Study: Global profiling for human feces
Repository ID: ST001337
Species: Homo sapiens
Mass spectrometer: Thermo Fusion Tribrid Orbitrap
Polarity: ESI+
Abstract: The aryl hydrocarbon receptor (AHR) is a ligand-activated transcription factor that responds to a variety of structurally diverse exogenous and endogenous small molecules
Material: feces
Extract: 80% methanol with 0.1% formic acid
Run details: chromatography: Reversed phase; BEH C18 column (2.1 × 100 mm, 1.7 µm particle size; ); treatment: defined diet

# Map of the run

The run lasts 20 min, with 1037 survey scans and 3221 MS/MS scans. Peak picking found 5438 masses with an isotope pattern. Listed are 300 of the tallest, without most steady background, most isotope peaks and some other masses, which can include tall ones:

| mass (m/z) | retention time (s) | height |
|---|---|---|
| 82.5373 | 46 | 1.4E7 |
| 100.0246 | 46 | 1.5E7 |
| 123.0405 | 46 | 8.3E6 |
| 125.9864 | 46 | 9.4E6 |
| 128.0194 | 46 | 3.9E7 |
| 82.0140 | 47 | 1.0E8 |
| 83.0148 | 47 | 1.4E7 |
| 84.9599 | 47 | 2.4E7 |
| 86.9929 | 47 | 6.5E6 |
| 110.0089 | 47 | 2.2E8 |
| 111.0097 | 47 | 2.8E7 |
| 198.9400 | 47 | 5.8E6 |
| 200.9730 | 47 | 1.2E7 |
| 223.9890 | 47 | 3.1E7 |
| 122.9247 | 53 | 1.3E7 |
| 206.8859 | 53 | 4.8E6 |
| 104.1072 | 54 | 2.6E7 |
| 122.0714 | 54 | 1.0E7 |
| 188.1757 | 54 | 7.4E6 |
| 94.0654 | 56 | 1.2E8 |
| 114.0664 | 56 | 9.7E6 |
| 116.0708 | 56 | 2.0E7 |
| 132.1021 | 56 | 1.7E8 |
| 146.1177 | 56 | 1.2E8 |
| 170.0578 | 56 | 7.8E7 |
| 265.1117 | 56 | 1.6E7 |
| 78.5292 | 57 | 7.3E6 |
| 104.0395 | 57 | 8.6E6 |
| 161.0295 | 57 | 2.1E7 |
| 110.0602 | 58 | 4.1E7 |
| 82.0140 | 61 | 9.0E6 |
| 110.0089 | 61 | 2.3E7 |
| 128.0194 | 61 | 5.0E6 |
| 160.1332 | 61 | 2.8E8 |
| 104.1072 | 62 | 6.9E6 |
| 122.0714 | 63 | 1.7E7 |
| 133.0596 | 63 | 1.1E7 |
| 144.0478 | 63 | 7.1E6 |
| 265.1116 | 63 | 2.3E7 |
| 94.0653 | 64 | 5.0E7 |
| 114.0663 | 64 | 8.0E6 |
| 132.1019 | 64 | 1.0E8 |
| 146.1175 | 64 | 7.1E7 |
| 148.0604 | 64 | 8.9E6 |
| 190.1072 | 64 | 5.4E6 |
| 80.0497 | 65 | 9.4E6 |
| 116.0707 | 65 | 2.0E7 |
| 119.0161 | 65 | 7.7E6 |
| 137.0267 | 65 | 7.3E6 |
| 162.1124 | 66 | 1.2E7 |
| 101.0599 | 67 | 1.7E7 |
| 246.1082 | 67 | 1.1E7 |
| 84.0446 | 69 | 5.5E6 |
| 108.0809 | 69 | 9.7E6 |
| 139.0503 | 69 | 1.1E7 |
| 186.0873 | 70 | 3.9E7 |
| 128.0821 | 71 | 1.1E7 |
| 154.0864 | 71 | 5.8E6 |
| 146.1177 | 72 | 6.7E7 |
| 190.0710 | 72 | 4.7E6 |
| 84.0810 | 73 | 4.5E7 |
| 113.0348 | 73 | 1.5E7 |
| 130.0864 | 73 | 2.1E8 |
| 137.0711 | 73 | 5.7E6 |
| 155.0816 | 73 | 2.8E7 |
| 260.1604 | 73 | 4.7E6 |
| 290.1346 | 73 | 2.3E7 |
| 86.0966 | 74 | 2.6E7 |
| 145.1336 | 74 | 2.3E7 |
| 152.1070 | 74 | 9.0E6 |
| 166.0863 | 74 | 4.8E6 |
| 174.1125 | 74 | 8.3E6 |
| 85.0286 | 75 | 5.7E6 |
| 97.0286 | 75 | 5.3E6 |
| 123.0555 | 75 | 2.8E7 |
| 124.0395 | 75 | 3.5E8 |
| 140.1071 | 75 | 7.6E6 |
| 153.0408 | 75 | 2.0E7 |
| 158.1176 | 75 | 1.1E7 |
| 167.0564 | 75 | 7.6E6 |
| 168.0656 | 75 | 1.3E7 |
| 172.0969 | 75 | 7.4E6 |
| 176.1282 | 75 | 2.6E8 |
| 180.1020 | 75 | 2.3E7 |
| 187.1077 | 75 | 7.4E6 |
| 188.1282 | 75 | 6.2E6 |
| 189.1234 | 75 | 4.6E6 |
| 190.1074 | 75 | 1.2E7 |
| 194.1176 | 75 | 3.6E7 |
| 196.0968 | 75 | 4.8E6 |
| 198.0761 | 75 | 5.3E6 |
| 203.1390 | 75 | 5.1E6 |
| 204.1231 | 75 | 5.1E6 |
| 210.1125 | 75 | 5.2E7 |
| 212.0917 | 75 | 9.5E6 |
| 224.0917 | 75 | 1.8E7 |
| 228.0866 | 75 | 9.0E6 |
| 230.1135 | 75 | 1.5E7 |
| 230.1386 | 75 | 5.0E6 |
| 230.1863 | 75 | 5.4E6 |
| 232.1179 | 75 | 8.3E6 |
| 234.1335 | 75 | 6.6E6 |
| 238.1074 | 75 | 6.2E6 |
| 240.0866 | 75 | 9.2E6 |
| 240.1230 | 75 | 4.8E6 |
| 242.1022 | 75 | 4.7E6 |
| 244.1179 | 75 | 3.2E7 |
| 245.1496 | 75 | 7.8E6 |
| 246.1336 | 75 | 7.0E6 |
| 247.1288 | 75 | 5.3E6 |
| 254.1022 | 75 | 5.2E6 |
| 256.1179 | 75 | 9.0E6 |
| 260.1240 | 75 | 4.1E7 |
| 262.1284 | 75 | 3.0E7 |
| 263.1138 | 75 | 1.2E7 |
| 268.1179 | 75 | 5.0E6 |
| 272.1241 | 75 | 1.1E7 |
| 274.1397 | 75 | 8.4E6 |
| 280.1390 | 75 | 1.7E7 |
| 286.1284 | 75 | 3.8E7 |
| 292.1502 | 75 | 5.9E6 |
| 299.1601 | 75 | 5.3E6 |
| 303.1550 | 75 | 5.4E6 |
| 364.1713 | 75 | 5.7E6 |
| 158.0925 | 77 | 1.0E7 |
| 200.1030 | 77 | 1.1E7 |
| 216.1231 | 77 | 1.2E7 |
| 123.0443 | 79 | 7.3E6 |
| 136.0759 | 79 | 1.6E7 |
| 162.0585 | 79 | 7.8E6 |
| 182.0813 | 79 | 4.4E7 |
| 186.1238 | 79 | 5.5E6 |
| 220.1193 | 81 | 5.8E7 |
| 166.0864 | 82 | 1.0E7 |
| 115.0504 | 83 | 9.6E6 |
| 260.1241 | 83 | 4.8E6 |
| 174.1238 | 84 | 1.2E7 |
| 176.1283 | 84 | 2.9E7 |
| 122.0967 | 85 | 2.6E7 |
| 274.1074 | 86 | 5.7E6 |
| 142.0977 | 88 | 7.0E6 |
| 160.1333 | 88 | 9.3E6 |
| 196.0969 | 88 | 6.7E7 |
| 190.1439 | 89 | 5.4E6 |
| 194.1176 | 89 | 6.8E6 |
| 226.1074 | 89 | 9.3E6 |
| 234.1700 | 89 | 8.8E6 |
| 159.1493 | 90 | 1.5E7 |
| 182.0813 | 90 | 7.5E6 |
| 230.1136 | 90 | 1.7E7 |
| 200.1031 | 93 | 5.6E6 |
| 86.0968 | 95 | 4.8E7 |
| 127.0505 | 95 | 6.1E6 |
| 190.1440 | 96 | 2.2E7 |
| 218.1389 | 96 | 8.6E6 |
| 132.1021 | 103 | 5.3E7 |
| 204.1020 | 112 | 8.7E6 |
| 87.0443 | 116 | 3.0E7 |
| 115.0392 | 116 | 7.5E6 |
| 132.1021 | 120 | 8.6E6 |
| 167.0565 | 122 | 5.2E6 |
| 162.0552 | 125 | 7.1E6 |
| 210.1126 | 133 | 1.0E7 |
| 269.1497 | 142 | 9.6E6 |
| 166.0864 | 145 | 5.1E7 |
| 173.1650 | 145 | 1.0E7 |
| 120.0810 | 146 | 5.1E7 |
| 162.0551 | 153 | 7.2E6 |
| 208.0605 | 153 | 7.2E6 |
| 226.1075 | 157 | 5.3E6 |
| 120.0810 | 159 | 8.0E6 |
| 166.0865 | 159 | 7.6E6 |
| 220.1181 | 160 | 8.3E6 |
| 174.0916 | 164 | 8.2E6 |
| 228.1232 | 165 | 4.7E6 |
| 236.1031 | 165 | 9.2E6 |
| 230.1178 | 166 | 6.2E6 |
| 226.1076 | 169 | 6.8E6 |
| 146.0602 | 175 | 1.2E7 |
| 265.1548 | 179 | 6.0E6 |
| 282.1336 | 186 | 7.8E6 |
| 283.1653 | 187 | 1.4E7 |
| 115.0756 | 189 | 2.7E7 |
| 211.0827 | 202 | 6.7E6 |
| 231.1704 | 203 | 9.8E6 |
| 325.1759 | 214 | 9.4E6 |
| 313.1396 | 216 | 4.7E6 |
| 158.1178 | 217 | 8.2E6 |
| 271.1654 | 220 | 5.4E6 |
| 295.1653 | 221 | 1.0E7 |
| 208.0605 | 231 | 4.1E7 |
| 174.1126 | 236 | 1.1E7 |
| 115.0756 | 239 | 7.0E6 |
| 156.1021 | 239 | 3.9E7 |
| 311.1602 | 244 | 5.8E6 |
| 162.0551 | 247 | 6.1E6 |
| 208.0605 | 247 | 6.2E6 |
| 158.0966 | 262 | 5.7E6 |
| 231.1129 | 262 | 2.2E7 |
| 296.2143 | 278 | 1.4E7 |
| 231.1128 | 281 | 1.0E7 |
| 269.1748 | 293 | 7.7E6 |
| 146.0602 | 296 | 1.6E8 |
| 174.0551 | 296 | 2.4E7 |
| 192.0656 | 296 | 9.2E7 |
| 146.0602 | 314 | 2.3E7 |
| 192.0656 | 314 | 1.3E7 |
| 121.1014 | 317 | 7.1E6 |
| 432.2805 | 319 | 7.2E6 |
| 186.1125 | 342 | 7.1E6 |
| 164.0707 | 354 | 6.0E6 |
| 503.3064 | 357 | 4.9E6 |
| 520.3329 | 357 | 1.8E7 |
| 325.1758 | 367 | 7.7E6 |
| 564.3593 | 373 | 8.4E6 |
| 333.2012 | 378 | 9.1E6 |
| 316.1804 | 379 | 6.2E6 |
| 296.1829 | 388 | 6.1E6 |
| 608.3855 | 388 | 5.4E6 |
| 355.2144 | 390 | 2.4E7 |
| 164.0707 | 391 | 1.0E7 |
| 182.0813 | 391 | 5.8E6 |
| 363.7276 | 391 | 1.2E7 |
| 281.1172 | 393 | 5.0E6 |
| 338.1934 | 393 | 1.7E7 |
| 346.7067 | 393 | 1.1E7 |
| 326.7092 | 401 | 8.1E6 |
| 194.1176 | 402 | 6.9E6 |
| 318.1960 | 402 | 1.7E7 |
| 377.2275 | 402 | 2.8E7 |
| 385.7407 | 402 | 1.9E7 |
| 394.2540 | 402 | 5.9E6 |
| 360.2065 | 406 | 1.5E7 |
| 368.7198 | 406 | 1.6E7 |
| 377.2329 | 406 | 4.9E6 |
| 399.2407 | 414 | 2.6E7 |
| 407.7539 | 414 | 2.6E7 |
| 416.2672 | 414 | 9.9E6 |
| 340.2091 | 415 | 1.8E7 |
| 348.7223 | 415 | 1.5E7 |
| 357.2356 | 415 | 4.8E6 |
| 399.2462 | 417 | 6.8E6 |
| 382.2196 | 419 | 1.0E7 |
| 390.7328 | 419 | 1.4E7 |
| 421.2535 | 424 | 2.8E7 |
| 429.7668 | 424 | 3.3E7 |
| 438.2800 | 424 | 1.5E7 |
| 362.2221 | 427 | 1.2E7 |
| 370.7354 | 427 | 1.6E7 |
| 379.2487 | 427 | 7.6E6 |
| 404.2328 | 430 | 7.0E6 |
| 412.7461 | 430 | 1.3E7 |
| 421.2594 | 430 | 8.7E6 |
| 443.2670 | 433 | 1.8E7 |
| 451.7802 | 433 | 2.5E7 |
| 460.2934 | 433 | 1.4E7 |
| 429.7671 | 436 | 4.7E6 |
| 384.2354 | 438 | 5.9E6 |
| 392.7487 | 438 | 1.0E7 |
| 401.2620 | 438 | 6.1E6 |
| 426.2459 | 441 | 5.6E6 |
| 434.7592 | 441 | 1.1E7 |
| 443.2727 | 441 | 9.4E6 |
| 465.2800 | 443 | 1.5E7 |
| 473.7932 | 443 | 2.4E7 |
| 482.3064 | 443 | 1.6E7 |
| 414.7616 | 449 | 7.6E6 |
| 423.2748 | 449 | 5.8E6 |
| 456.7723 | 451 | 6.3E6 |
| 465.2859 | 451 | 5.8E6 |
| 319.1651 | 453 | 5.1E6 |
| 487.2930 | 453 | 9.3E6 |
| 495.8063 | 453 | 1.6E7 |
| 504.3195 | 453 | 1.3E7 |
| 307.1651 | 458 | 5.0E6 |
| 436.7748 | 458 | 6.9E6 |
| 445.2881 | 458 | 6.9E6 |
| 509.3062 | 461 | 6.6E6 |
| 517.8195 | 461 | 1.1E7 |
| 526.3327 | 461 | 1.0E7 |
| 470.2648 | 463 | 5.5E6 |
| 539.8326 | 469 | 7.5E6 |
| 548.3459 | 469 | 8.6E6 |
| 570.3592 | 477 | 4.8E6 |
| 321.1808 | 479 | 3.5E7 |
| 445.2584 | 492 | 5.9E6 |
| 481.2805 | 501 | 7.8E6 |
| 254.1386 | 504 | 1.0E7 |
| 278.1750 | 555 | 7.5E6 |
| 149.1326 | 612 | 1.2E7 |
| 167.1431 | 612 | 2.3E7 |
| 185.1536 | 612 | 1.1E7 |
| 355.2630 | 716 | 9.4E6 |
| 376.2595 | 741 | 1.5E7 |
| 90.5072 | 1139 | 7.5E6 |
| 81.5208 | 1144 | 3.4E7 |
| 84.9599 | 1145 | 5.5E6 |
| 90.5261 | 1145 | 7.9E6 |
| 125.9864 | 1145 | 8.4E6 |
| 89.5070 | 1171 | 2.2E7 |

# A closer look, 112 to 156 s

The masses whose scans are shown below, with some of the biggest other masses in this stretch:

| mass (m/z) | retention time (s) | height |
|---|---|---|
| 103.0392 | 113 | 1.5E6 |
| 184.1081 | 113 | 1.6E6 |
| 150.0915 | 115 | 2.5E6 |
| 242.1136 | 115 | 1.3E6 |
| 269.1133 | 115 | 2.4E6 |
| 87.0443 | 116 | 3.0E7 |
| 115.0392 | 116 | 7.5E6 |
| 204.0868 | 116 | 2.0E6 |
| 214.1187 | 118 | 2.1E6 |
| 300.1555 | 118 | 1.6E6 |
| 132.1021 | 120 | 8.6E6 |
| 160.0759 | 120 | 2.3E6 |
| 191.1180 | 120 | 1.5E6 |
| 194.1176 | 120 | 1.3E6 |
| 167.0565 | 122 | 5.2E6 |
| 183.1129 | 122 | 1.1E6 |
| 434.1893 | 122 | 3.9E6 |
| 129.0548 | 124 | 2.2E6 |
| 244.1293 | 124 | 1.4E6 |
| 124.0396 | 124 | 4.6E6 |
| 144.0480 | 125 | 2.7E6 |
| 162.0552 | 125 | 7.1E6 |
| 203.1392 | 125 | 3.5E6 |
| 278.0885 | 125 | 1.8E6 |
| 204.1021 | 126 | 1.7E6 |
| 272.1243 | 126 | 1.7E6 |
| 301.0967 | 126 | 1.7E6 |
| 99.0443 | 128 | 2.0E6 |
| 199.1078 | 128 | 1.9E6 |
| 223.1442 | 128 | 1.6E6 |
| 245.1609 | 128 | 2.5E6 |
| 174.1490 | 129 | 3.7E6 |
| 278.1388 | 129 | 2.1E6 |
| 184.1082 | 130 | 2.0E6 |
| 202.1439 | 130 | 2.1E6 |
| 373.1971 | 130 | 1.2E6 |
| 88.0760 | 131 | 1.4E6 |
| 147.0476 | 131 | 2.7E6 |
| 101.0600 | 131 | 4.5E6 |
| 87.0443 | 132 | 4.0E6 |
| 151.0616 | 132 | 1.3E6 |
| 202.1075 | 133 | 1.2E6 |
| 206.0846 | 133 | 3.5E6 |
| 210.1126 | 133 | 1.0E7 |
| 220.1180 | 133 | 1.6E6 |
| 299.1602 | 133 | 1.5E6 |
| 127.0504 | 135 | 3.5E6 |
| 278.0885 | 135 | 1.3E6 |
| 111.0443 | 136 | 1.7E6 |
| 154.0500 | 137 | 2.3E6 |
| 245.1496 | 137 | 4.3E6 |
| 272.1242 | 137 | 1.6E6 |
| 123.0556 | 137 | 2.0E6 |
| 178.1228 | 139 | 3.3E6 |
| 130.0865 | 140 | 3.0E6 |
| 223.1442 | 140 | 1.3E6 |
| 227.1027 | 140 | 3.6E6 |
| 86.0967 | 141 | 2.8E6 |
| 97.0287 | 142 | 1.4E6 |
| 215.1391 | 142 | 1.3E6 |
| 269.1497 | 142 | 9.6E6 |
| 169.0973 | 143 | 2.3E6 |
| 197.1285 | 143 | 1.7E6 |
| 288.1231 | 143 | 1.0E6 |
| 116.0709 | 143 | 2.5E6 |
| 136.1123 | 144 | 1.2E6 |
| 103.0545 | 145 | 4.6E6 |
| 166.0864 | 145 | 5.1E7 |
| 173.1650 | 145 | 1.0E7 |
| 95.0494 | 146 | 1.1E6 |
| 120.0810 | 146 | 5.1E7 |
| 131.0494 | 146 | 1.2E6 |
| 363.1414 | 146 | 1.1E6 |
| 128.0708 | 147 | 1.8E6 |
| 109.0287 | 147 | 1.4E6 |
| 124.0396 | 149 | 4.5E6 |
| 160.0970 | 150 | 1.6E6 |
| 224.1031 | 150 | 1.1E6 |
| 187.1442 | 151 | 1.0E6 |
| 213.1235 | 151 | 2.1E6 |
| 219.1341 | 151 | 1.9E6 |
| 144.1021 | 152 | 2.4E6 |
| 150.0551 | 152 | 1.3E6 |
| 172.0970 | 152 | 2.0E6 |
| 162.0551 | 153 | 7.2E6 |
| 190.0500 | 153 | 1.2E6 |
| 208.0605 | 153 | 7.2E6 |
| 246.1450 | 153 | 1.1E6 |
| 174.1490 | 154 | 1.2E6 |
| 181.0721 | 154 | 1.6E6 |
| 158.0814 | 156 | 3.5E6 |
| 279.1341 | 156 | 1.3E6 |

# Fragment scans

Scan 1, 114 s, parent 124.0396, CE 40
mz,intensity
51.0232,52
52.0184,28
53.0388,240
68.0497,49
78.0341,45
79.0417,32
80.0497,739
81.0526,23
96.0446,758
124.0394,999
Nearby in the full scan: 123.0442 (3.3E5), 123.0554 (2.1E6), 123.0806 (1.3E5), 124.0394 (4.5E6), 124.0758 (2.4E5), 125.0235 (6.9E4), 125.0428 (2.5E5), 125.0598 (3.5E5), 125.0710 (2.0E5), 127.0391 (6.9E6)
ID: [M+H]+, C6H5NO2, O=C(O)c1cccnc1, nicotinic acid [level 2] Alternative with the same formula: Isonicotinic acid (O=C(O)c1ccncc1).
Annotated peaks: 124.0394 = C6H6NO2+ (precursor); 96.0446 = C5H6NO+ (loss of CO); 80.0497 = C5H6N+ (loss of CO2); 78.0341 = C5H4N+ (loss of CH2O2); 68.0497 = C4H6N+ (loss of C2O2); 53.0388 = C4H5+ (loss of C2HNO2); 52.0184 = C3H2N+ (loss of C3H4O2)

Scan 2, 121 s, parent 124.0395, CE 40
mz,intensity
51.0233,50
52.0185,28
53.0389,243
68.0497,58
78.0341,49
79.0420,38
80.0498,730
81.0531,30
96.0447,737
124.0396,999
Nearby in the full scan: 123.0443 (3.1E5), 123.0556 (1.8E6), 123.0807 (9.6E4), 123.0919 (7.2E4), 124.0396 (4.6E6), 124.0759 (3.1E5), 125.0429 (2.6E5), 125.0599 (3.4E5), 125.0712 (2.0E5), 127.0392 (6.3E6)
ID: [M+H]+ of nicotinic acid (C6H5NO2); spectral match. c1cncc(C(=O)O)c1 Could also be Isonicotinic acid (O=C(O)c1ccncc1).
Annotated peaks: 124.0396 = C6H6NO2+ (precursor); 96.0447 = C5H6NO+ (loss of CO); 80.0498 = C5H6N+ (loss of CO2); 78.0341 = C5H4N+ (loss of CH2O2); 68.0497 = C4H6N+ (loss of C2O2); 53.0389 = C4H5+ (loss of C2HNO2); 52.0185 = C3H2N+ (loss of C3H4O2)

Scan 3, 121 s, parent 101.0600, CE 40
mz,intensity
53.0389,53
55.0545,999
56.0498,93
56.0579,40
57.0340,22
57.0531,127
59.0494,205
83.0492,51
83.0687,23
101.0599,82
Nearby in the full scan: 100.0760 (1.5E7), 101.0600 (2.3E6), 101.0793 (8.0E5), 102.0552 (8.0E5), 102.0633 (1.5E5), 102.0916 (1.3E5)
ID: The ion is C5H9O2+. Confidence 1.00.
Annotated peaks: 101.0599 = C5H9O2+ (precursor); 83.0492 = C5H7O+ (loss of H2O); 59.0494 = C3H7O+ (loss of C2H2O); 55.0545 = C4H7+ (loss of CH2O2); 53.0389 = C4H5+ (loss of CH4O2)

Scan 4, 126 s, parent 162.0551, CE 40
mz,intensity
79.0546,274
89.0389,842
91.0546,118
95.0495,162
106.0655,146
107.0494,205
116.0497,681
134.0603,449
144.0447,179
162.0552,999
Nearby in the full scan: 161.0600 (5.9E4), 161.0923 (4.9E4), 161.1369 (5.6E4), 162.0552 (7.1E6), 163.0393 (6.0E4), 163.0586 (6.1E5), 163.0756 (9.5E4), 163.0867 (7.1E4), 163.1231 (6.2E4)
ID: C9H8NO2+; most likely C9H7NO2 as [M+H]+. No structure assigned. Confidence 0.97.
Annotated peaks: 162.0552 = C9H8NO2+ (precursor); 144.0447 = C9H6NO+ (loss of H2O); 134.0603 = C8H8NO+ (loss of CO); 116.0497 = C8H6N+ (loss of CH2O2); 107.0494 = C7H7O+ (loss of C2HNO); 106.0655 = C7H8N+ (loss of C2O2); 95.0495 = C6H7O+ (loss of C3HNO); 91.0546 = C7H7+ (loss of C2HNO2); 89.0389 = C7H5+ (loss of C2H3NO2); 79.0546 = C6H7+ (loss of C3HNO2)

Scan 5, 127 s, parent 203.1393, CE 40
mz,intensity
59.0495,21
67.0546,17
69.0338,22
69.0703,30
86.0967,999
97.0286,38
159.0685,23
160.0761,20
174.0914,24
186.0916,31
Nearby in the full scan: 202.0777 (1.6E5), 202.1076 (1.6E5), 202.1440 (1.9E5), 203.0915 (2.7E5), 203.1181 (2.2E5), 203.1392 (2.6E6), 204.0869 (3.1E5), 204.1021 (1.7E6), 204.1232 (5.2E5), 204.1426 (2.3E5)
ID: The ion is C9H19N2O3+. Confidence 1.00.
Annotated peaks: 86.0967 = C5H12N+

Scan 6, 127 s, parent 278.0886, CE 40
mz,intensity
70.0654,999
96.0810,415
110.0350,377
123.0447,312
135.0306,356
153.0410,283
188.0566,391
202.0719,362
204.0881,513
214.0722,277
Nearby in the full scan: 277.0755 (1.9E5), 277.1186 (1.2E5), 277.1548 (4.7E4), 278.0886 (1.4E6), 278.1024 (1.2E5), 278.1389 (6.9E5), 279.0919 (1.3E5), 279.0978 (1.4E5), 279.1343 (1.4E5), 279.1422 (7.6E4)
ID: Mass differences fit CH2O2 + H2O to 214.0722, C2H2O3 to 204.0881. Candidate ion formulas, none certain: C10H16NO8+, score 0.42.

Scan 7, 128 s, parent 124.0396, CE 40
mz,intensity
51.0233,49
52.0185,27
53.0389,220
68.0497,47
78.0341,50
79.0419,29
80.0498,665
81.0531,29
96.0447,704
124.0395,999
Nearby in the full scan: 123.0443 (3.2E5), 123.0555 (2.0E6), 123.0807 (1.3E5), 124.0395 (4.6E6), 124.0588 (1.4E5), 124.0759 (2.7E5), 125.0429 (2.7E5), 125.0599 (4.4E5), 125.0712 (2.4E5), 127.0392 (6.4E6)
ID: Neutral formula C6H5NO2 ([M+H]+); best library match nicotinic acid, SMILES O=C(O)c1cccnc1. The spectrum does not separate it from Isonicotinic acid (O=C(O)c1ccncc1).
Annotated peaks: 124.0395 = C6H6NO2+ (precursor); 96.0447 = C5H6NO+ (loss of CO); 80.0498 = C5H6N+ (loss of CO2); 78.0341 = C5H4N+ (loss of CH2O2); 68.0497 = C4H6N+ (loss of C2O2); 53.0389 = C4H5+ (loss of C2HNO2); 52.0185 = C3H2N+ (loss of C3H4O2)

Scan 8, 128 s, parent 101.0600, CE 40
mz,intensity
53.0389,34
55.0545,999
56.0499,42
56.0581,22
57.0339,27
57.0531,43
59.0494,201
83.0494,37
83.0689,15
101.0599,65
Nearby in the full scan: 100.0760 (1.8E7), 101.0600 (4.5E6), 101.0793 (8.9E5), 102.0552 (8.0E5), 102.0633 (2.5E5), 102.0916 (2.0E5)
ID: The ion is C5H9O2+. Confidence 1.00.
Annotated peaks: 101.0599 = C5H9O2+ (precursor); 59.0494 = C3H7O+ (loss of C2H2O); 55.0545 = C4H7+ (loss of CH2O2)

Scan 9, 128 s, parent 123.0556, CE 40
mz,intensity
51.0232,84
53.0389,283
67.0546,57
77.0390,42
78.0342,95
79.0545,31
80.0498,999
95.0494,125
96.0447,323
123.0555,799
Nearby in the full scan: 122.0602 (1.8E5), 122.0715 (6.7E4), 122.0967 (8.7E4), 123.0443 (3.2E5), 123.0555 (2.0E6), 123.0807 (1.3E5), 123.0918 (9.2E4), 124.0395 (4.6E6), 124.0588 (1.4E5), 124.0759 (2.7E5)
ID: Neutral formula C6H6N2O ([M+H]+); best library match Nicotinamide, SMILES NC(=O)c1cccnc1.
Annotated peaks: 123.0555 = C6H7N2O+ (precursor); 96.0447 = C5H6NO+ (loss of HCN); 80.0498 = C5H6N+ (loss of HNCO); 78.0342 = C5H4N+ (loss of CH3NO); 53.0389 = C4H5+ (loss of C2H2N2O)

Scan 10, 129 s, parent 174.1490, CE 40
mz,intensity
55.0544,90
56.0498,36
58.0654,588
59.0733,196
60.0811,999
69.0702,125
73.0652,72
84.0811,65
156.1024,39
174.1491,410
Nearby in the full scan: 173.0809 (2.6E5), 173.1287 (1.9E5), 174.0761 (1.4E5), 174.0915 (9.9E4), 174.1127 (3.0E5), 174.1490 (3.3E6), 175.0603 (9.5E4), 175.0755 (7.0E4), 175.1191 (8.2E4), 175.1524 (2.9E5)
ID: C9H20NO2+; most likely C9H19NO2 as [M+H]+. No structure assigned. Confidence 0.72. Class: Carboxylic acids and derivatives.
Annotated peaks: 174.1491 = C9H20NO2+ (precursor); 84.0811 = C5H10N+ (loss of C4H10O2); 73.0652 = C4H9O+; 69.0702 = C5H9+; 60.0811 = C3H10N+; 58.0654 = C3H8N+; 55.0544 = C4H7+
Structure candidates for C9H19NO2 [M+H]+, most likely first: 3-methyl-2-(trimethylammonio)pentanoate, CCC(C)C(C(=O)[O-])[N+](C)(C)C 0.17; [(1S)-1-carboxy-3-methylbutyl]-trimethylazanium, CC(C)CC(C(=O)[O-])[N+](C)(C)C 0.11; none of these 0.72

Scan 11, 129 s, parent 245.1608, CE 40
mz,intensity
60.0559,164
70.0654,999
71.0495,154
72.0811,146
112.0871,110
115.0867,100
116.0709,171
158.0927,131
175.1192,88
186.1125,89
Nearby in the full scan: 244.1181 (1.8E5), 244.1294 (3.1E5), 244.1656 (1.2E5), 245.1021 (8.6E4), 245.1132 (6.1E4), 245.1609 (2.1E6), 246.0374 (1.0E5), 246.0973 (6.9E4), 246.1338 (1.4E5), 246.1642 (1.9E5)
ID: C4:0 N-Acyl Arginine, C10H20N4O3, [M+H]+, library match (level 2). SMILES CCCC(=O)NC(CCCN=C(N)N)C(=O)O.
Annotated peaks: 186.1125 = C9H16NO3+ (loss of CH5N3); 175.1192 = C6H15N4O2+ (loss of C4H6O); 158.0927 = C6H12N3O2+ (loss of C4H9NO); 116.0709 = C5H10NO2+; 115.0867 = C5H11N2O+; 112.0871 = C5H10N3+; 72.0811 = C4H10N+; 71.0495 = C4H7O+; 70.0654 = C4H8N+

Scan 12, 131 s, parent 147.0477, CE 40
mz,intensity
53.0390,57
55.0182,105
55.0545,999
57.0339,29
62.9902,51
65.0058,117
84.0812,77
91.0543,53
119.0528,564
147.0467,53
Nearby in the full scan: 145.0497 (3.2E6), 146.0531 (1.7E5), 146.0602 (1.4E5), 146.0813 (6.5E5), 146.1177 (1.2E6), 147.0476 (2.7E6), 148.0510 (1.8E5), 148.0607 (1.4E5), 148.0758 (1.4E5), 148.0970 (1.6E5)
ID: The ion is C6H11O2S+. Confidence 0.99.
Annotated peaks: 147.0467 = C6H11O2S+ (precursor); 119.0528 = C5H11OS+ (loss of CO); 65.0058 = CH5OS+ (loss of C5H6O); 62.9902 = CH3OS+ (loss of C5H8O); 55.0545 = C4H7+ (loss of C2H4O2S); 55.0182 = C3H3O+ (loss of C3H8OS); 53.0390 = C4H5+ (loss of C2H6O2S)

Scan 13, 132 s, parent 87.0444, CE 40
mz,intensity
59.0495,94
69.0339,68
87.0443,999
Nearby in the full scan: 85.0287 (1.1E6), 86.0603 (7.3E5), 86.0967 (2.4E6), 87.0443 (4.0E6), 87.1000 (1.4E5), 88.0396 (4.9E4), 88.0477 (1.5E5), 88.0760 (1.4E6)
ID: The ion is C4H7O2+. Confidence 0.92.
Annotated peaks: 87.0443 = C4H7O2+ (precursor); 69.0339 = C4H5O+ (loss of H2O); 59.0495 = C3H7O+ (loss of CO)
Structure candidates for C4H6O2 [M+H]+, most likely first: 1,4-Butynediol, OCC#CCO 0.07; CC(O)=CC=O 0.06; 3,3-dimethyloxiran-2-one, CC1(C)OC1=O 0.05; none of these 0.82

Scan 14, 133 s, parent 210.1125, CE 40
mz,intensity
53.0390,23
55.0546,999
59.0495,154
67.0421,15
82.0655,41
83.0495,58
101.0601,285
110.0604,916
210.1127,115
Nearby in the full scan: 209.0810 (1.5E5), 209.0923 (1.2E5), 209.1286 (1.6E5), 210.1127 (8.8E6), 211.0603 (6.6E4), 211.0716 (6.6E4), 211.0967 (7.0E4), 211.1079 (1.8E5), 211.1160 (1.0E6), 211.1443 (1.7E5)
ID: The ion is C11H16NO3+. Confidence 0.99.
Annotated peaks: 210.1127 = C11H16NO3+ (precursor); 110.0604 = C6H8NO+; 101.0601 = C5H9O2+; 83.0495 = C5H7O+; 82.0655 = C5H8N+; 59.0495 = C3H7O+; 55.0546 = C4H7+
Structure candidates for C11H15NO3 [M+H]+, most likely first: 5-(4-methyl-2-oxo-1-pyridinyl)pentanoic acid, Cc1ccn(CCCCC(=O)O)c(=O)c1 0.06; 5-(3-methyl-2-oxo-1-pyridinyl)pentanoic acid, Cc1cccn(CCCCC(=O)O)c1=O 0.04; none of these 0.90

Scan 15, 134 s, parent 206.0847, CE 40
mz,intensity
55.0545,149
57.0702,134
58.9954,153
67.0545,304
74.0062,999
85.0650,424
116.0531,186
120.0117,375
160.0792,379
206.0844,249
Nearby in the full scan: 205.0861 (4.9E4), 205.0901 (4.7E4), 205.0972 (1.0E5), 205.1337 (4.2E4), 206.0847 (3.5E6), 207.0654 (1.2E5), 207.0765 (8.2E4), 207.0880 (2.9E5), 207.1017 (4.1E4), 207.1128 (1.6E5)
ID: The ion is C8H16NO3S+. Confidence 0.96. Class: Carboxylic acids and derivatives.
Annotated peaks: 206.0844 = C8H16NO3S+ (precursor); 160.0792 = C7H14NOS+ (loss of CH2O2); 120.0117 = C3H6NO2S+ (loss of C5H10O); 116.0531 = C5H10NS+ (loss of C3H6O3); 85.0650 = C5H9O+; 74.0062 = C2H4NS+; 67.0545 = C5H7+; 58.9954 = C2H3S+; 57.0702 = C4H9+; 55.0545 = C4H7+
Structure candidates for C8H15NO3S [M+H]+, most likely first: 2-amino-3-(2-methyloxolan-3-yl)sulfanylpropanoic acid, CC1OCCC1SCC(N)C(=O)O 0.25; 2-amino-3-(oxolan-2-ylmethylsulfanyl)propanoic acid, NC(CSCC1CCCO1)C(=O)O 0.21; none of these 0.54

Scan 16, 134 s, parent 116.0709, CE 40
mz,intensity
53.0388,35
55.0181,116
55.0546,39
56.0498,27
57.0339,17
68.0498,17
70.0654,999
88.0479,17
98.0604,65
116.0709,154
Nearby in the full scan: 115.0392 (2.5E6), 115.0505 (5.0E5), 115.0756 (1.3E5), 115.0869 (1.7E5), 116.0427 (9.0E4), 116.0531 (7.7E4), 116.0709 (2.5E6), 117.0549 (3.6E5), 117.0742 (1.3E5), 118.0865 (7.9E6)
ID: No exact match. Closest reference: 5-aminolevulinic acid, NCC(=O)CCC(=O)O ([M+H]+ 132.0655), shifted by -15.9949 (-O). Formula C5H9NO2, [M+H]+. Most simply one oxygen fewer (a deoxy form), position undetermined. The formula is firmer than the structure.
Annotated peaks: 116.0709 = C5H10NO2+ (precursor); 98.0604 = C5H8NO+ (loss of H2O); 70.0654 = C4H8N+ (loss of CH2O2); 68.0498 = C4H6N+ (loss of CH4O2); 57.0339 = C3H5O+ (loss of C2H5NO); 56.0498 = C3H6N+ (loss of C2H4O2); 55.0546 = C4H7+ (loss of CH3NO2); 55.0181 = C3H3O+ (loss of C2H7NO); 53.0388 = C4H5+ (loss of CH5NO2)

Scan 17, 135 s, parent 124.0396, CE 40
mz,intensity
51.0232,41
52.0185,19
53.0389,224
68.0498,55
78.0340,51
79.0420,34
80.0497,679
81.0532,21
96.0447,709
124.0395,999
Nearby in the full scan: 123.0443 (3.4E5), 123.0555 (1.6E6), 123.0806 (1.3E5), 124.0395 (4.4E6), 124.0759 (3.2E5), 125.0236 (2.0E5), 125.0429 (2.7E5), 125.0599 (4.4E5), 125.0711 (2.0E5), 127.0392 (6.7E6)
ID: C6H5NO2, seen as [M+H]+. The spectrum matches nicotinic acid, O=C(O)c1cccnc1 (MSI level 2). Could also be Isonicotinic acid (O=C(O)c1ccncc1).
Annotated peaks: 124.0395 = C6H6NO2+ (precursor); 96.0447 = C5H6NO+ (loss of CO); 80.0497 = C5H6N+ (loss of CO2); 78.0340 = C5H4N+ (loss of CH2O2); 68.0498 = C4H6N+ (loss of C2O2); 53.0389 = C4H5+ (loss of C2HNO2); 52.0185 = C3H2N+ (loss of C3H4O2)

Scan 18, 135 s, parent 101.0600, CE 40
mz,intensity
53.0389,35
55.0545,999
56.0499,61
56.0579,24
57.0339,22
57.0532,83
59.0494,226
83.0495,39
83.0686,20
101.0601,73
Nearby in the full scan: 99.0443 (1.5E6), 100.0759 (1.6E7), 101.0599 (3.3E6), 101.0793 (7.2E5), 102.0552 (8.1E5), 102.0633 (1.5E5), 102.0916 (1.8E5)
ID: The ion is C5H9O2+. Confidence 1.00.
Annotated peaks: 101.0601 = C5H9O2+ (precursor); 59.0494 = C3H7O+ (loss of C2H2O); 55.0545 = C4H7+ (loss of CH2O2)

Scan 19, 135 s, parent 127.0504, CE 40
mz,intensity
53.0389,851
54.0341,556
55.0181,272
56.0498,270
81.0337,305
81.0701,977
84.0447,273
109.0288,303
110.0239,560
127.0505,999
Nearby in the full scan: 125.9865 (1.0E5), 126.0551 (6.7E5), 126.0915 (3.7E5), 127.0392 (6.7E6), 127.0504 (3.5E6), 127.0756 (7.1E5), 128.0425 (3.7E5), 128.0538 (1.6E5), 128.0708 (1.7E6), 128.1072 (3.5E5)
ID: The ion is C5H7N2O2+. Confidence 0.99. The spectrum may be mixed.
Annotated peaks: 127.0505 = C5H7N2O2+ (precursor); 110.0239 = C5H4NO2+ (loss of NH3); 84.0447 = C4H6NO+ (loss of HNCO); 56.0498 = C3H6N+ (loss of C2HNO2); 55.0181 = C3H3O+ (loss of C2H4N2O); 54.0341 = C3H4N+ (loss of C2H3NO2); 53.0389 = C4H5+ (loss of CH2N2O2)

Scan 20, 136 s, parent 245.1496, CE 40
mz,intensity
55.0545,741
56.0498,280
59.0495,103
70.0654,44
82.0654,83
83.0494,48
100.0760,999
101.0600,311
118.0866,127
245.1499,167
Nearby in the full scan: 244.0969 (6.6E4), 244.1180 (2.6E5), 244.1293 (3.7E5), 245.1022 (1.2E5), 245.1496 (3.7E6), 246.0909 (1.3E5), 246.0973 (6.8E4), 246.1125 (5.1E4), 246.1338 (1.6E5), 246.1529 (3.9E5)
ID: The ion is C11H21N2O4+. Confidence 0.98.
Annotated peaks: 245.1499 = C11H21N2O4+ (precursor); 118.0866 = C5H12NO2+; 101.0600 = C5H9O2+; 100.0760 = C5H10NO+; 83.0494 = C5H7O+; 82.0654 = C5H8N+; 70.0654 = C4H8N+; 59.0495 = C3H7O+; 56.0498 = C3H6N+; 55.0545 = C4H7+

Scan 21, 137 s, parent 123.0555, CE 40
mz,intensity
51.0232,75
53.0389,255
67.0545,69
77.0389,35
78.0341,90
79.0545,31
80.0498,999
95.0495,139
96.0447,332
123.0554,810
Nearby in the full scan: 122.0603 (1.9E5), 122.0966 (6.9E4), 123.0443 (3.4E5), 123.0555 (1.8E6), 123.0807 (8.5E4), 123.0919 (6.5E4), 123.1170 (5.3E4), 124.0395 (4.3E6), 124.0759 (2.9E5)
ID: Nicotinamide, C6H6N2O, [M+H]+, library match (level 2). SMILES NC(=O)c1cccnc1.
Annotated peaks: 123.0554 = C6H7N2O+ (precursor); 96.0447 = C5H6NO+ (loss of HCN); 80.0498 = C5H6N+ (loss of HNCO); 78.0341 = C5H4N+ (loss of CH3NO); 53.0389 = C4H5+ (loss of C2H2N2O)

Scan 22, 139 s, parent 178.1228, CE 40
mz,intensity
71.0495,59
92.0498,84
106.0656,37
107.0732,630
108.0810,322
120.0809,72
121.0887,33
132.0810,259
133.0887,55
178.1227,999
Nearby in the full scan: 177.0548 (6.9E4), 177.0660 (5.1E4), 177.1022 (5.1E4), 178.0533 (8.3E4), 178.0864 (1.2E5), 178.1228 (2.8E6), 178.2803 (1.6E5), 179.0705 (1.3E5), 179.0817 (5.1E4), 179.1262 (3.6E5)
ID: The ion is C11H16NO+. Confidence 0.99.
Annotated peaks: 178.1227 = C11H16NO+ (precursor); 132.0810 = C9H10N+ (loss of C2H6O); 120.0809 = C8H10N+ (loss of C3H6O); 108.0810 = C7H10N+ (loss of C4H6O); 107.0732 = C7H9N+•; 106.0656 = C7H8N+ (loss of C4H8O); 92.0498 = C6H6N+ (loss of C5H10O); 71.0495 = C4H7O+

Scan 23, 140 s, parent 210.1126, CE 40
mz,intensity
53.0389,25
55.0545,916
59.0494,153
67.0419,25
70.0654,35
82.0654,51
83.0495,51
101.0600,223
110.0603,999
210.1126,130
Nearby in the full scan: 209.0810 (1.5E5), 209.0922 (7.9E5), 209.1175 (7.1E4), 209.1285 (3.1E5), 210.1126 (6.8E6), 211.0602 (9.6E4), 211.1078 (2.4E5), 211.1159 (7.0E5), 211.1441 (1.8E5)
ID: The ion is C11H16NO3+. Confidence 0.99.
Annotated peaks: 210.1126 = C11H16NO3+ (precursor); 110.0603 = C6H8NO+; 101.0600 = C5H9O2+; 83.0495 = C5H7O+; 82.0654 = C5H8N+; 59.0494 = C3H7O+; 55.0545 = C4H7+
Structure candidates for C11H15NO3 [M+H]+, most likely first: 5-(4-methyl-2-oxo-1-pyridinyl)pentanoic acid, Cc1ccn(CCCCC(=O)O)c(=O)c1 0.06; 5-(3-methyl-2-oxo-1-pyridinyl)pentanoic acid, Cc1cccn(CCCCC(=O)O)c1=O 0.04; none of these 0.90

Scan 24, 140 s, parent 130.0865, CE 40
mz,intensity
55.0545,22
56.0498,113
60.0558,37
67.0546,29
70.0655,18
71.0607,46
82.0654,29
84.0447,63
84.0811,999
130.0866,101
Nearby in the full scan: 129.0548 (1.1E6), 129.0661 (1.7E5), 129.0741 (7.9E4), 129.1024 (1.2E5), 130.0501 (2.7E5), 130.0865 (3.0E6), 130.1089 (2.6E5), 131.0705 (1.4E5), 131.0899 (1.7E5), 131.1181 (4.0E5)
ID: C6H12NO2+; most likely C6H11NO2 as [M+H]+. No structure assigned. Confidence 0.99. Class: Carboxylic acids and derivatives.
Annotated peaks: 130.0866 = C6H12NO2+ (precursor); 84.0811 = C5H10N+ (loss of CH2O2); 84.0447 = C4H6NO+ (loss of C2H6O); 56.0498 = C3H6N+ (loss of C3H6O2)
Structure candidates for C6H11NO2 [M+H]+, most likely first: Pipecolic acid, O=C(O)C1CCCCN1 0.38; cycloleucine, NC1(C(=O)O)CCCC1 0.04; N-Methyl-L-proline, CN1CCCC1C(=O)O 0.04; none of these 0.54

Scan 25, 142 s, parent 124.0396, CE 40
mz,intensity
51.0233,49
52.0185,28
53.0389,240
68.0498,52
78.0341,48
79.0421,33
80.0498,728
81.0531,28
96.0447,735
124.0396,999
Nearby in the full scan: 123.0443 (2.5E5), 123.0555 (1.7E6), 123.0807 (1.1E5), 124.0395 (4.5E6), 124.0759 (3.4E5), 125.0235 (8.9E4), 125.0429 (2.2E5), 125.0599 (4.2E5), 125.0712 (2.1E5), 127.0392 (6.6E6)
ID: [M+H]+, C6H5NO2, O=C(O)c1cccnc1, nicotinic acid [level 2] Could also be Isonicotinic acid (O=C(O)c1ccncc1).
Annotated peaks: 124.0396 = C6H6NO2+ (precursor); 96.0447 = C5H6NO+ (loss of CO); 80.0498 = C5H6N+ (loss of CO2); 78.0341 = C5H4N+ (loss of CH2O2); 68.0498 = C4H6N+ (loss of C2O2); 53.0389 = C4H5+ (loss of C2HNO2); 52.0185 = C3H2N+ (loss of C3H4O2)

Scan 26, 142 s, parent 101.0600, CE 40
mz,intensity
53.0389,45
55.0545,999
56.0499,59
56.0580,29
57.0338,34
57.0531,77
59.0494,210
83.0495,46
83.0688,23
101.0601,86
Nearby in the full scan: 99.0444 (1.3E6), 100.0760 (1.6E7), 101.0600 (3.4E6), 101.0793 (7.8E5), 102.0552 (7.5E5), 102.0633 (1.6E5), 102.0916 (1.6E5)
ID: The ion is C5H9O2+. Confidence 1.00.
Annotated peaks: 101.0601 = C5H9O2+ (precursor); 83.0495 = C5H7O+ (loss of H2O); 59.0494 = C3H7O+ (loss of C2H2O); 55.0545 = C4H7+ (loss of CH2O2); 53.0389 = C4H5+ (loss of CH4O2)

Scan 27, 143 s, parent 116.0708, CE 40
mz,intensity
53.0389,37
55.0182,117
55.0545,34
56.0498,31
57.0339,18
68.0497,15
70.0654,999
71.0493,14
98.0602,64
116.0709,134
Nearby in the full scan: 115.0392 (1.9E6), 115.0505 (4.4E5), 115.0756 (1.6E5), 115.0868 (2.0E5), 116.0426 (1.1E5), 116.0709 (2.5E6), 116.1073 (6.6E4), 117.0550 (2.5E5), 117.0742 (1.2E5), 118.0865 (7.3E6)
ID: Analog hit: 5-aminolevulinic acid | NCC(=O)CCC(=O)O | [M+H]+ | delta -15.9949 | -O. Ion C5H10NO2+, neutral C5H9NO2. Likely change: one oxygen fewer (a deoxy form). The formula is firmer than the structure.
Annotated peaks: 116.0709 = C5H10NO2+ (precursor); 98.0602 = C5H8NO+ (loss of H2O); 71.0493 = C4H7O+ (loss of CH3NO); 70.0654 = C4H8N+ (loss of CH2O2); 68.0497 = C4H6N+ (loss of CH4O2); 57.0339 = C3H5O+ (loss of C2H5NO); 56.0498 = C3H6N+ (loss of C2H4O2); 55.0545 = C4H7+ (loss of CH3NO2); 55.0182 = C3H3O+ (loss of C2H7NO); 53.0389 = C4H5+ (loss of CH5NO2)

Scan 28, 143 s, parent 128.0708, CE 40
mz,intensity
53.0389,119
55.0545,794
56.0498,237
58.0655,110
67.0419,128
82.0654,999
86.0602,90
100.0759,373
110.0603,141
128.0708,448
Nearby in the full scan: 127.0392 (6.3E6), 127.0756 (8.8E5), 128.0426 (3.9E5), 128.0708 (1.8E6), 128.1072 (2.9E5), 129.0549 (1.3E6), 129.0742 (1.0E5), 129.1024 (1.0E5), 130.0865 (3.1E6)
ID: The ion is C6H10NO2+. Confidence 0.99.
Annotated peaks: 128.0708 = C6H10NO2+ (precursor); 110.0603 = C6H8NO+ (loss of H2O); 100.0759 = C5H10NO+ (loss of CO); 86.0602 = C4H8NO+ (loss of C2H2O); 82.0654 = C5H8N+ (loss of CH2O2); 58.0655 = C3H8N+ (loss of C3H2O2); 56.0498 = C3H6N+ (loss of C3H4O2); 55.0545 = C4H7+ (loss of C2H3NO2); 53.0389 = C4H5+ (loss of C2H5NO2)

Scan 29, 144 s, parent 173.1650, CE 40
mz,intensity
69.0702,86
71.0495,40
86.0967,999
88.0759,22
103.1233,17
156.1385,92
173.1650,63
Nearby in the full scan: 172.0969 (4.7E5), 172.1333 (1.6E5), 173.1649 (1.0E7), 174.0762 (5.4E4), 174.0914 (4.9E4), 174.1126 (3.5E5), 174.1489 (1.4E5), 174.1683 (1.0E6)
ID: C9H21N2O+; most likely C9H20N2O as [M+H]+. No structure assigned. Confidence 0.99. Class: Carboximidic acids and derivatives.
Annotated peaks: 173.1650 = C9H21N2O+ (precursor); 156.1385 = C9H18NO+ (loss of NH3); 86.0967 = C5H12N+ (loss of C4H9NO); 69.0702 = C5H9+
Structure candidates for C9H20N2O [M+H]+, most likely first: N-(5-aminopentyl)butanamide, CCCC(=O)NCCCCCN (in silico) 0.11; N-(5-aminopentyl)-2-methylpropanamide, CC(C)C(=O)NCCCCCN 0.05; none of these 0.84

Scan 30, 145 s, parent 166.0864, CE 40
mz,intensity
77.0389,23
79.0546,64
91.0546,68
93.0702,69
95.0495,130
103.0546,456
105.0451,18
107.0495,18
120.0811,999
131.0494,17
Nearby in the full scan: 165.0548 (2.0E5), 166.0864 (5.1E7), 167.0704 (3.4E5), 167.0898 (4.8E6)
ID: [M+H]+, C9H11NO2, NC(Cc1ccccc1)C(=O)O, Phenylalanine [level 2].
Annotated peaks: 120.0811 = C8H10N+ phenylalanine immonium; 107.0495 = C7H7O+ (loss of C2H5NO); 103.0546 = C8H7+ (loss of CH5NO2); 95.0495 = C6H7O+ (loss of C3H5NO); 93.0702 = C7H9+ (loss of C2H3NO2); 91.0546 = C7H7+ benzyl/tropylium; 79.0546 = C6H7+ (loss of C3H5NO2)

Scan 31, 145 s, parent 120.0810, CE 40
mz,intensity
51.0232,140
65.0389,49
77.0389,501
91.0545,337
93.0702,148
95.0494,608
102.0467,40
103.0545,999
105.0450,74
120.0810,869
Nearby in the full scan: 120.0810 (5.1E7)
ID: Elutes with scan 30, which has this ion among its fragments, so it may be a piece broken off in the ion source. Going by this scan only: The ion is C8H10N+. Possibly formed in the source. Confidence 1.00.
Annotated peaks: 120.0810 = C8H10N+ (precursor); 103.0545 = C8H7+ (loss of NH3); 93.0702 = C7H9+ (loss of HCN); 91.0545 = C7H7+ (loss of CH3N); 77.0389 = C6H5+ (loss of C2H5N); 65.0389 = C5H5+ (loss of C3H5N); 51.0232 = C4H3+ (loss of C4H7N)

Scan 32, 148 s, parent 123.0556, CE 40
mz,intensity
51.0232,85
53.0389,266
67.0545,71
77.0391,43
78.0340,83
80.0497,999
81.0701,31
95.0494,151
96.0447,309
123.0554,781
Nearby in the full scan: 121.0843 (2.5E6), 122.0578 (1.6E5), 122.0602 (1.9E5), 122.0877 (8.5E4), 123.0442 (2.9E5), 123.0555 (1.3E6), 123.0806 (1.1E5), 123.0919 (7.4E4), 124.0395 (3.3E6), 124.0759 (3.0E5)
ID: [M+H]+, C6H6N2O, NC(=O)c1cccnc1, Nicotinamide [level 2].
Annotated peaks: 123.0554 = C6H7N2O+ (precursor); 96.0447 = C5H6NO+ (loss of HCN); 80.0497 = C5H6N+ (loss of HNCO); 78.0340 = C5H4N+ (loss of CH3NO); 53.0389 = C4H5+ (loss of C2H2N2O)

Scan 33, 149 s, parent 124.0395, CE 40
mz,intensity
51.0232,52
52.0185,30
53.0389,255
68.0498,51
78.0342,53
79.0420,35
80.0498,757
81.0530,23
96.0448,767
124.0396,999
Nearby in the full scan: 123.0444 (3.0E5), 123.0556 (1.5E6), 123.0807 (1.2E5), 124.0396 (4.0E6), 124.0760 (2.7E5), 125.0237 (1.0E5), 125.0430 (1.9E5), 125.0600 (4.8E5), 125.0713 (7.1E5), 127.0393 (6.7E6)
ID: Putatively nicotinic acid (C6H5NO2, [M+H]+): O=C(O)c1cccnc1 Alternative with the same formula: Isonicotinic acid (O=C(O)c1ccncc1).
Annotated peaks: 124.0396 = C6H6NO2+ (precursor); 96.0448 = C5H6NO+ (loss of CO); 80.0498 = C5H6N+ (loss of CO2); 78.0342 = C5H4N+ (loss of CH2O2); 68.0498 = C4H6N+ (loss of C2O2); 53.0389 = C4H5+ (loss of C2HNO2); 52.0185 = C3H2N+ (loss of C3H4O2)

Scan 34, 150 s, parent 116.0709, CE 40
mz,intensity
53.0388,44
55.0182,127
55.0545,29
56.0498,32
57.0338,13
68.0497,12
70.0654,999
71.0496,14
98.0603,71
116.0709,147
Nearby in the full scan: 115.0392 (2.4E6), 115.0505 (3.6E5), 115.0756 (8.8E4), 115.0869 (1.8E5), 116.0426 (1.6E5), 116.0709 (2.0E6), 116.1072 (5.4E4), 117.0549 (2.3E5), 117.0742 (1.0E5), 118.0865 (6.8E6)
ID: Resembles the [M+H]+ spectrum of 5-aminolevulinic acid (NCC(=O)CCC(=O)O, m/z 132.0655); the precursor differs by -O. That gives C5H9NO2 ([M+H]+). Probably one oxygen fewer (a deoxy form); the site is not known. The scaffold is a hypothesis.
Annotated peaks: 116.0709 = C5H10NO2+ (precursor); 98.0603 = C5H8NO+ (loss of H2O); 71.0496 = C4H7O+ (loss of CH3NO); 70.0654 = C4H8N+ (loss of CH2O2); 68.0497 = C4H6N+ (loss of CH4O2); 57.0338 = C3H5O+ (loss of C2H5NO); 56.0498 = C3H6N+ (loss of C2H4O2); 55.0545 = C4H7+ (loss of CH3NO2); 55.0182 = C3H3O+ (loss of C2H7NO); 53.0388 = C4H5+ (loss of CH5NO2)

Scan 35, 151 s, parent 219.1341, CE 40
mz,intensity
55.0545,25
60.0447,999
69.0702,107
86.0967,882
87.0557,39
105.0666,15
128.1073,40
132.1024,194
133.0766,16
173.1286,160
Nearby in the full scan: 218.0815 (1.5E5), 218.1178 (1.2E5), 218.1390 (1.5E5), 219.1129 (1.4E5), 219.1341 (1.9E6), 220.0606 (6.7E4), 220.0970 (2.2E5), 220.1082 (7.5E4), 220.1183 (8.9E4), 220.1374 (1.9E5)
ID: [M+H]+, C9H18N2O4, CC(C)CC(NC(=O)C(N)CO)C(=O)O, Serylleucine [level 2] Stereochemistry is not determined.
Annotated peaks: 173.1286 = C8H17N2O2+ (loss of CH2O2); 132.1024 = C6H14NO2+ (loss of C3H5NO2); 128.1073 = C7H14NO+ (loss of C2H5NO3); 105.0666 = C3H9N2O2+; 87.0557 = C3H7N2O+; 86.0967 = C5H12N+; 69.0702 = C5H9+; 60.0447 = C2H6NO+

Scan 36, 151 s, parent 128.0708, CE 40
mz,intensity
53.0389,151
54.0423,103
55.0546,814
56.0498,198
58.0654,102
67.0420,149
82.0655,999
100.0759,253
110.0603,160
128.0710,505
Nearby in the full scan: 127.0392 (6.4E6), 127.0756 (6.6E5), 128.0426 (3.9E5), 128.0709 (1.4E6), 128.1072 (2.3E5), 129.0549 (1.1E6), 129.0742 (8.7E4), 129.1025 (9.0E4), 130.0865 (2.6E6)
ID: The ion is C6H10NO2+. Confidence 1.00.
Annotated peaks: 128.0710 = C6H10NO2+ (precursor); 110.0603 = C6H8NO+ (loss of H2O); 100.0759 = C5H10NO+ (loss of CO); 82.0655 = C5H8N+ (loss of CH2O2); 58.0654 = C3H8N+ (loss of C3H2O2); 56.0498 = C3H6N+ (loss of C3H4O2); 55.0546 = C4H7+ (loss of C2H3NO2); 53.0389 = C4H5+ (loss of C2H5NO2)

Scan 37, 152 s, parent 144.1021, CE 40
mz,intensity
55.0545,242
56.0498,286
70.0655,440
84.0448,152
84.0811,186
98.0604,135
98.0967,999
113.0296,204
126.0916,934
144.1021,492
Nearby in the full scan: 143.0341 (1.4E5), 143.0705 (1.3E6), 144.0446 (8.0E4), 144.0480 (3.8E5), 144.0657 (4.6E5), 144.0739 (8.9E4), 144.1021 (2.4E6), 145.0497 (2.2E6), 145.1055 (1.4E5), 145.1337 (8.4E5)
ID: Tentative composition C7H14NO2+. The call may need more than this one scan. Confidence 0.84.
Annotated peaks: 144.1021 = C7H14NO2+ (precursor); 126.0916 = C7H12NO+ (loss of H2O); 98.0967 = C6H12N+ (loss of CH2O2); 98.0604 = C5H8NO+ (loss of C2H6O); 84.0811 = C5H10N+ (loss of C2H4O2); 84.0448 = C4H6NO+ (loss of C3H8O); 70.0655 = C4H8N+ (loss of C3H6O2); 56.0498 = C3H6N+ (loss of C4H8O2); 55.0545 = C4H7+ (loss of C3H7NO2)

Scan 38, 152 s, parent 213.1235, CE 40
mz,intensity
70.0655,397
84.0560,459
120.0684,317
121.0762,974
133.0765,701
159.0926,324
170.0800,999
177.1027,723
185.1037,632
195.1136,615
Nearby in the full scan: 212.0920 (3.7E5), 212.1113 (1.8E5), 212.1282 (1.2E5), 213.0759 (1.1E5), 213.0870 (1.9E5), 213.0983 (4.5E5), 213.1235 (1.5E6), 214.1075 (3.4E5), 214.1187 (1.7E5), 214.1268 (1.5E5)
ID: C10H17N2O3+; most likely C10H16N2O3 as [M+H]+. No structure assigned. Confidence 0.92.
Annotated peaks: 195.1136 = C10H15N2O2+ (loss of H2O); 177.1027 = C10H13N2O+ (loss of 2 H2O); 159.0926 = C10H11N2+ (loss of 3 H2O); 133.0765 = C8H9N2+; 121.0762 = C7H9N2+ (loss of C3H8O3); 120.0684 = C7H8N2+•; 70.0655 = C4H8N+
Structure candidates for C10H16N2O3 [M+H]+, most likely first: OCCc1cnc(CCO)c(CCO)n1 (in silico) 0.10; CC(O)c1nc(CCO)cnc1CCO (in silico) 0.05; none of these 0.85

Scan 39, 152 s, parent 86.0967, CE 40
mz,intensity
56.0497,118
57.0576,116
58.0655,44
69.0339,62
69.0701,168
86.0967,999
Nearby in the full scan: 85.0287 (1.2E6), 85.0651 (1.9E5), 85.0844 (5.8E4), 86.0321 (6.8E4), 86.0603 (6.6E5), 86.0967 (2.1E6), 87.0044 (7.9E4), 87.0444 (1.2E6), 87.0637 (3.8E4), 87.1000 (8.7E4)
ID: The ion is C5H12N+. Confidence 1.00.
Annotated peaks: 86.0967 = C5H12N+ (precursor); 69.0701 = C5H9+ (loss of NH3); 58.0655 = C3H8N+ (loss of C2H4); 56.0497 = C3H6N+ (loss of C2H6)

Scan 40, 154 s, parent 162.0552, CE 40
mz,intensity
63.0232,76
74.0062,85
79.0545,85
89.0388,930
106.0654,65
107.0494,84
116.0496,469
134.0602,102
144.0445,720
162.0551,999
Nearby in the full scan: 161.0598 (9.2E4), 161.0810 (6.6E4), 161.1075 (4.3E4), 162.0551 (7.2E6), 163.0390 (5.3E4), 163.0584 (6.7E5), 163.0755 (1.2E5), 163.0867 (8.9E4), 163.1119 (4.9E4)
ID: The ion is C9H8NO2+. Possibly formed in the source. Confidence 1.00.
Annotated peaks: 162.0551 = C9H8NO2+ (precursor); 144.0445 = C9H6NO+ (loss of H2O); 134.0602 = C8H8NO+ (loss of CO); 116.0496 = C8H6N+ (loss of CH2O2); 107.0494 = C7H7O+ (loss of C2HNO); 106.0654 = C7H8N+ (loss of C2O2); 89.0388 = C7H5+ (loss of C2H3NO2); 79.0545 = C6H7+ (loss of C3HNO2); 63.0232 = C5H3+ (loss of C4H5NO2)

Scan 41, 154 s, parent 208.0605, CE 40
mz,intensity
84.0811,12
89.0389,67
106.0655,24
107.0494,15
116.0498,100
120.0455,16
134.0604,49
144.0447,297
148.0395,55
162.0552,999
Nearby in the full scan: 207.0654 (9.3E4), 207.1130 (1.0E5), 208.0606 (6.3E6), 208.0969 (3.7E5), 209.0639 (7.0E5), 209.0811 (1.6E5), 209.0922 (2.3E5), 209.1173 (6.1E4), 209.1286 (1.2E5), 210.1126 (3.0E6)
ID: C10H10NO4+; most likely C10H9NO4 as [M+H]+. No structure assigned. Confidence 0.99.
Annotated peaks: 162.0552 = C9H8NO2+ (loss of CH2O2); 148.0395 = C8H6NO2+ (loss of C2H4O2); 144.0447 = C9H6NO+ (loss of CH2O2 + H2O); 134.0604 = C8H8NO+ (loss of C2H2O3); 116.0498 = C8H6N+ (loss of C2H4O4); 89.0389 = C7H5+
Structure candidates for C10H9NO4 [M+H]+, most likely first: 2-(7-hydroxy-2-oxo-1,3-dihydroindol-3-yl)acetic acid, O=C(O)CC1C(=O)Nc2c(O)cccc21 0.14; 2-(6-hydroxy-2-oxo-1,3-dihydroindol-3-yl)acetic acid, O=C(O)CC1C(=O)Nc2cc(O)ccc21 0.05; 2-(5-hydroxy-2-oxo-1,3-dihydroindol-3-yl)acetic acid, O=C(O)CC1C(=O)Nc2ccc(O)cc21 (in silico) 0.03; none of these 0.78

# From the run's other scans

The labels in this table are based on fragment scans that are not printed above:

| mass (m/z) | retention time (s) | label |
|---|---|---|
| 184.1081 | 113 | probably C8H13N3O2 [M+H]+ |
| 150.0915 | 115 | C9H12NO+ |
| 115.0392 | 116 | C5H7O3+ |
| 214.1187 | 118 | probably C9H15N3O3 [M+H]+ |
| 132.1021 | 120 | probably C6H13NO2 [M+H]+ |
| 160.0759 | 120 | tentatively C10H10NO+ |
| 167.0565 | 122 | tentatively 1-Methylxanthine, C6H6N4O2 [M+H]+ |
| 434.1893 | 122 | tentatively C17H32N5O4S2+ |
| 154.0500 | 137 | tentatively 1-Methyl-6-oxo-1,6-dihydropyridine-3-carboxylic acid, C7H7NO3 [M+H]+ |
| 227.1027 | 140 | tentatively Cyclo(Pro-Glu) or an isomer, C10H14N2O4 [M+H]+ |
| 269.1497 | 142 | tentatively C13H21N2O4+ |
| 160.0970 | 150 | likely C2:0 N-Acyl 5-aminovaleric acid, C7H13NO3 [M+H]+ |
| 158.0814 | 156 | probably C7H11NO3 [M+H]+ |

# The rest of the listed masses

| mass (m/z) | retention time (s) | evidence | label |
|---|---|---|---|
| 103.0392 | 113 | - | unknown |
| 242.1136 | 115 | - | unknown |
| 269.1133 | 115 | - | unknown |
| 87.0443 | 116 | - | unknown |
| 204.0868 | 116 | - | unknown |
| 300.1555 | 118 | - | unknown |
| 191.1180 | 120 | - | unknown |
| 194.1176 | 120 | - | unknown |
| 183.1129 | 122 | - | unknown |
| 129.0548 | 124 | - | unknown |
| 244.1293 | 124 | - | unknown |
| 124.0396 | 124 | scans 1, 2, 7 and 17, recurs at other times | putatively nicotinic acid or an isomer, C6H5NO2 [M+H]+ (perhaps background, or a peak's tail) |
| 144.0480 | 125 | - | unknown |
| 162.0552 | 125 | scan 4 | probably C9H7NO2 [M+H]+ |
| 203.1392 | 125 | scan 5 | C9H19N2O3+ |
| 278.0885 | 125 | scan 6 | unknown |
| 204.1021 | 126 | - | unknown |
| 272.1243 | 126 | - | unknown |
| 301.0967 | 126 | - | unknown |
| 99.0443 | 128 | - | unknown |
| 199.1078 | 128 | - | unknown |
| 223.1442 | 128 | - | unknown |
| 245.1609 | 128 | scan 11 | putatively C4:0 N-Acyl Arginine, C10H20N4O3 [M+H]+ |
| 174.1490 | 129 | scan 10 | probably C9H19NO2 [M+H]+ |
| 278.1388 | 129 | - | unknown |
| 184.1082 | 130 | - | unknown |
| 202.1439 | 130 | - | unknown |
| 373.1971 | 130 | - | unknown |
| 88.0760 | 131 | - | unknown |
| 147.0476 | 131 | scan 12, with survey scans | probably an isotope peak of 145.0497, and not the ion that its scan alone suggests |
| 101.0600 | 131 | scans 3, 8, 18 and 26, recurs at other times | C5H9O2+ (perhaps background, or a peak's tail) |
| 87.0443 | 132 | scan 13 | C4H7O2+ |
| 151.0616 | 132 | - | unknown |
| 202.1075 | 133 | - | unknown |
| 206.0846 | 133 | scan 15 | C8H16NO3S+ |
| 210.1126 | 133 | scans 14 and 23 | C11H16NO3+ |
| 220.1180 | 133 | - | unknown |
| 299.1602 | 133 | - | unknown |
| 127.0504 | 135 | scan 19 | C5H7N2O2+ (the spectrum may be mixed) |
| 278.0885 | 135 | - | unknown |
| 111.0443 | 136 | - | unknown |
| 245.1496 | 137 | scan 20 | C11H21N2O4+ |
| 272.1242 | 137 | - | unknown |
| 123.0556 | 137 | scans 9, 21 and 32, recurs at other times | putatively Nicotinamide, C6H6N2O [M+H]+ (perhaps background, or a peak's tail) |
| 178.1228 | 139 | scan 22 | C11H16NO+ |
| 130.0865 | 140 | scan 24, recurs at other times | probably C6H11NO2 [M+H]+ (perhaps background, or a peak's tail) |
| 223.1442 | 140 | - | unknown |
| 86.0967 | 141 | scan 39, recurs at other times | C5H12N+ (perhaps background, or a peak's tail) |
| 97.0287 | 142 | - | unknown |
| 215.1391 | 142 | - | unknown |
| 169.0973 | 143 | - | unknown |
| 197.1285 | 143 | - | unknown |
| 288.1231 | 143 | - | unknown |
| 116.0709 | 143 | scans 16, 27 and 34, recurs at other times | probably C5H9NO2 [M+H]+ (perhaps background, or a peak's tail) |
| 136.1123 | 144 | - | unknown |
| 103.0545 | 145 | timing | probably an in-source fragment of the molecule that gives 166.0864 (putatively Phenylalanine) |
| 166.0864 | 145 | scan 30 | putatively Phenylalanine, C9H11NO2 [M+H]+ |
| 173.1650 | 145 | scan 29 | probably C9H20N2O [M+H]+ |
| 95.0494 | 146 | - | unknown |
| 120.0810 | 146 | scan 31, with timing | C8H10N+, probably an in-source fragment of the molecule that gives 166.0864 (putatively Phenylalanine) |
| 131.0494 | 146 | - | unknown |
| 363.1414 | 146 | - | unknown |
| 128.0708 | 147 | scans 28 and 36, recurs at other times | C6H10NO2+ (perhaps background, or a peak's tail) |
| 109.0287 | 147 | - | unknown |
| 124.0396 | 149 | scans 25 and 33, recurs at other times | putatively nicotinic acid or an isomer, C6H5NO2 [M+H]+ (perhaps background, or a peak's tail) |
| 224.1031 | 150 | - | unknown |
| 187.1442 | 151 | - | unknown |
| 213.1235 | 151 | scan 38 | probably C10H16N2O3 [M+H]+ |
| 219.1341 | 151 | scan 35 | putatively Serylleucine or an isomer, C9H18N2O4 [M+H]+ |
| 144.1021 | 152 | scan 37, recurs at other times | tentatively C7H14NO2+ (perhaps background, or a peak's tail) |
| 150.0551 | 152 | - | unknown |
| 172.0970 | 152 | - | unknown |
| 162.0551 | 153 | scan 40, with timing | C9H8NO2+, probably an in-source fragment of the molecule that gives 208.0605 (C10H9NO4) |
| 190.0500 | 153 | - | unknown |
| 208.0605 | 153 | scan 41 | probably C10H9NO4 [M+H]+ |
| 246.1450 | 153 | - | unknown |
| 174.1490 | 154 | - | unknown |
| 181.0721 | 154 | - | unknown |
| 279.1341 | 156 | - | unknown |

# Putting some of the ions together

- At 145 s, 3 masses probably come from one molecule, putatively Phenylalanine (C9H11NO2): 166.0864 [M+H]+, 103.0545 fragment and 120.0810 fragment.
- At 153 s, 2 masses probably come from one molecule, C10H9NO4: 208.0605 [M+H]+ and 162.0551 fragment.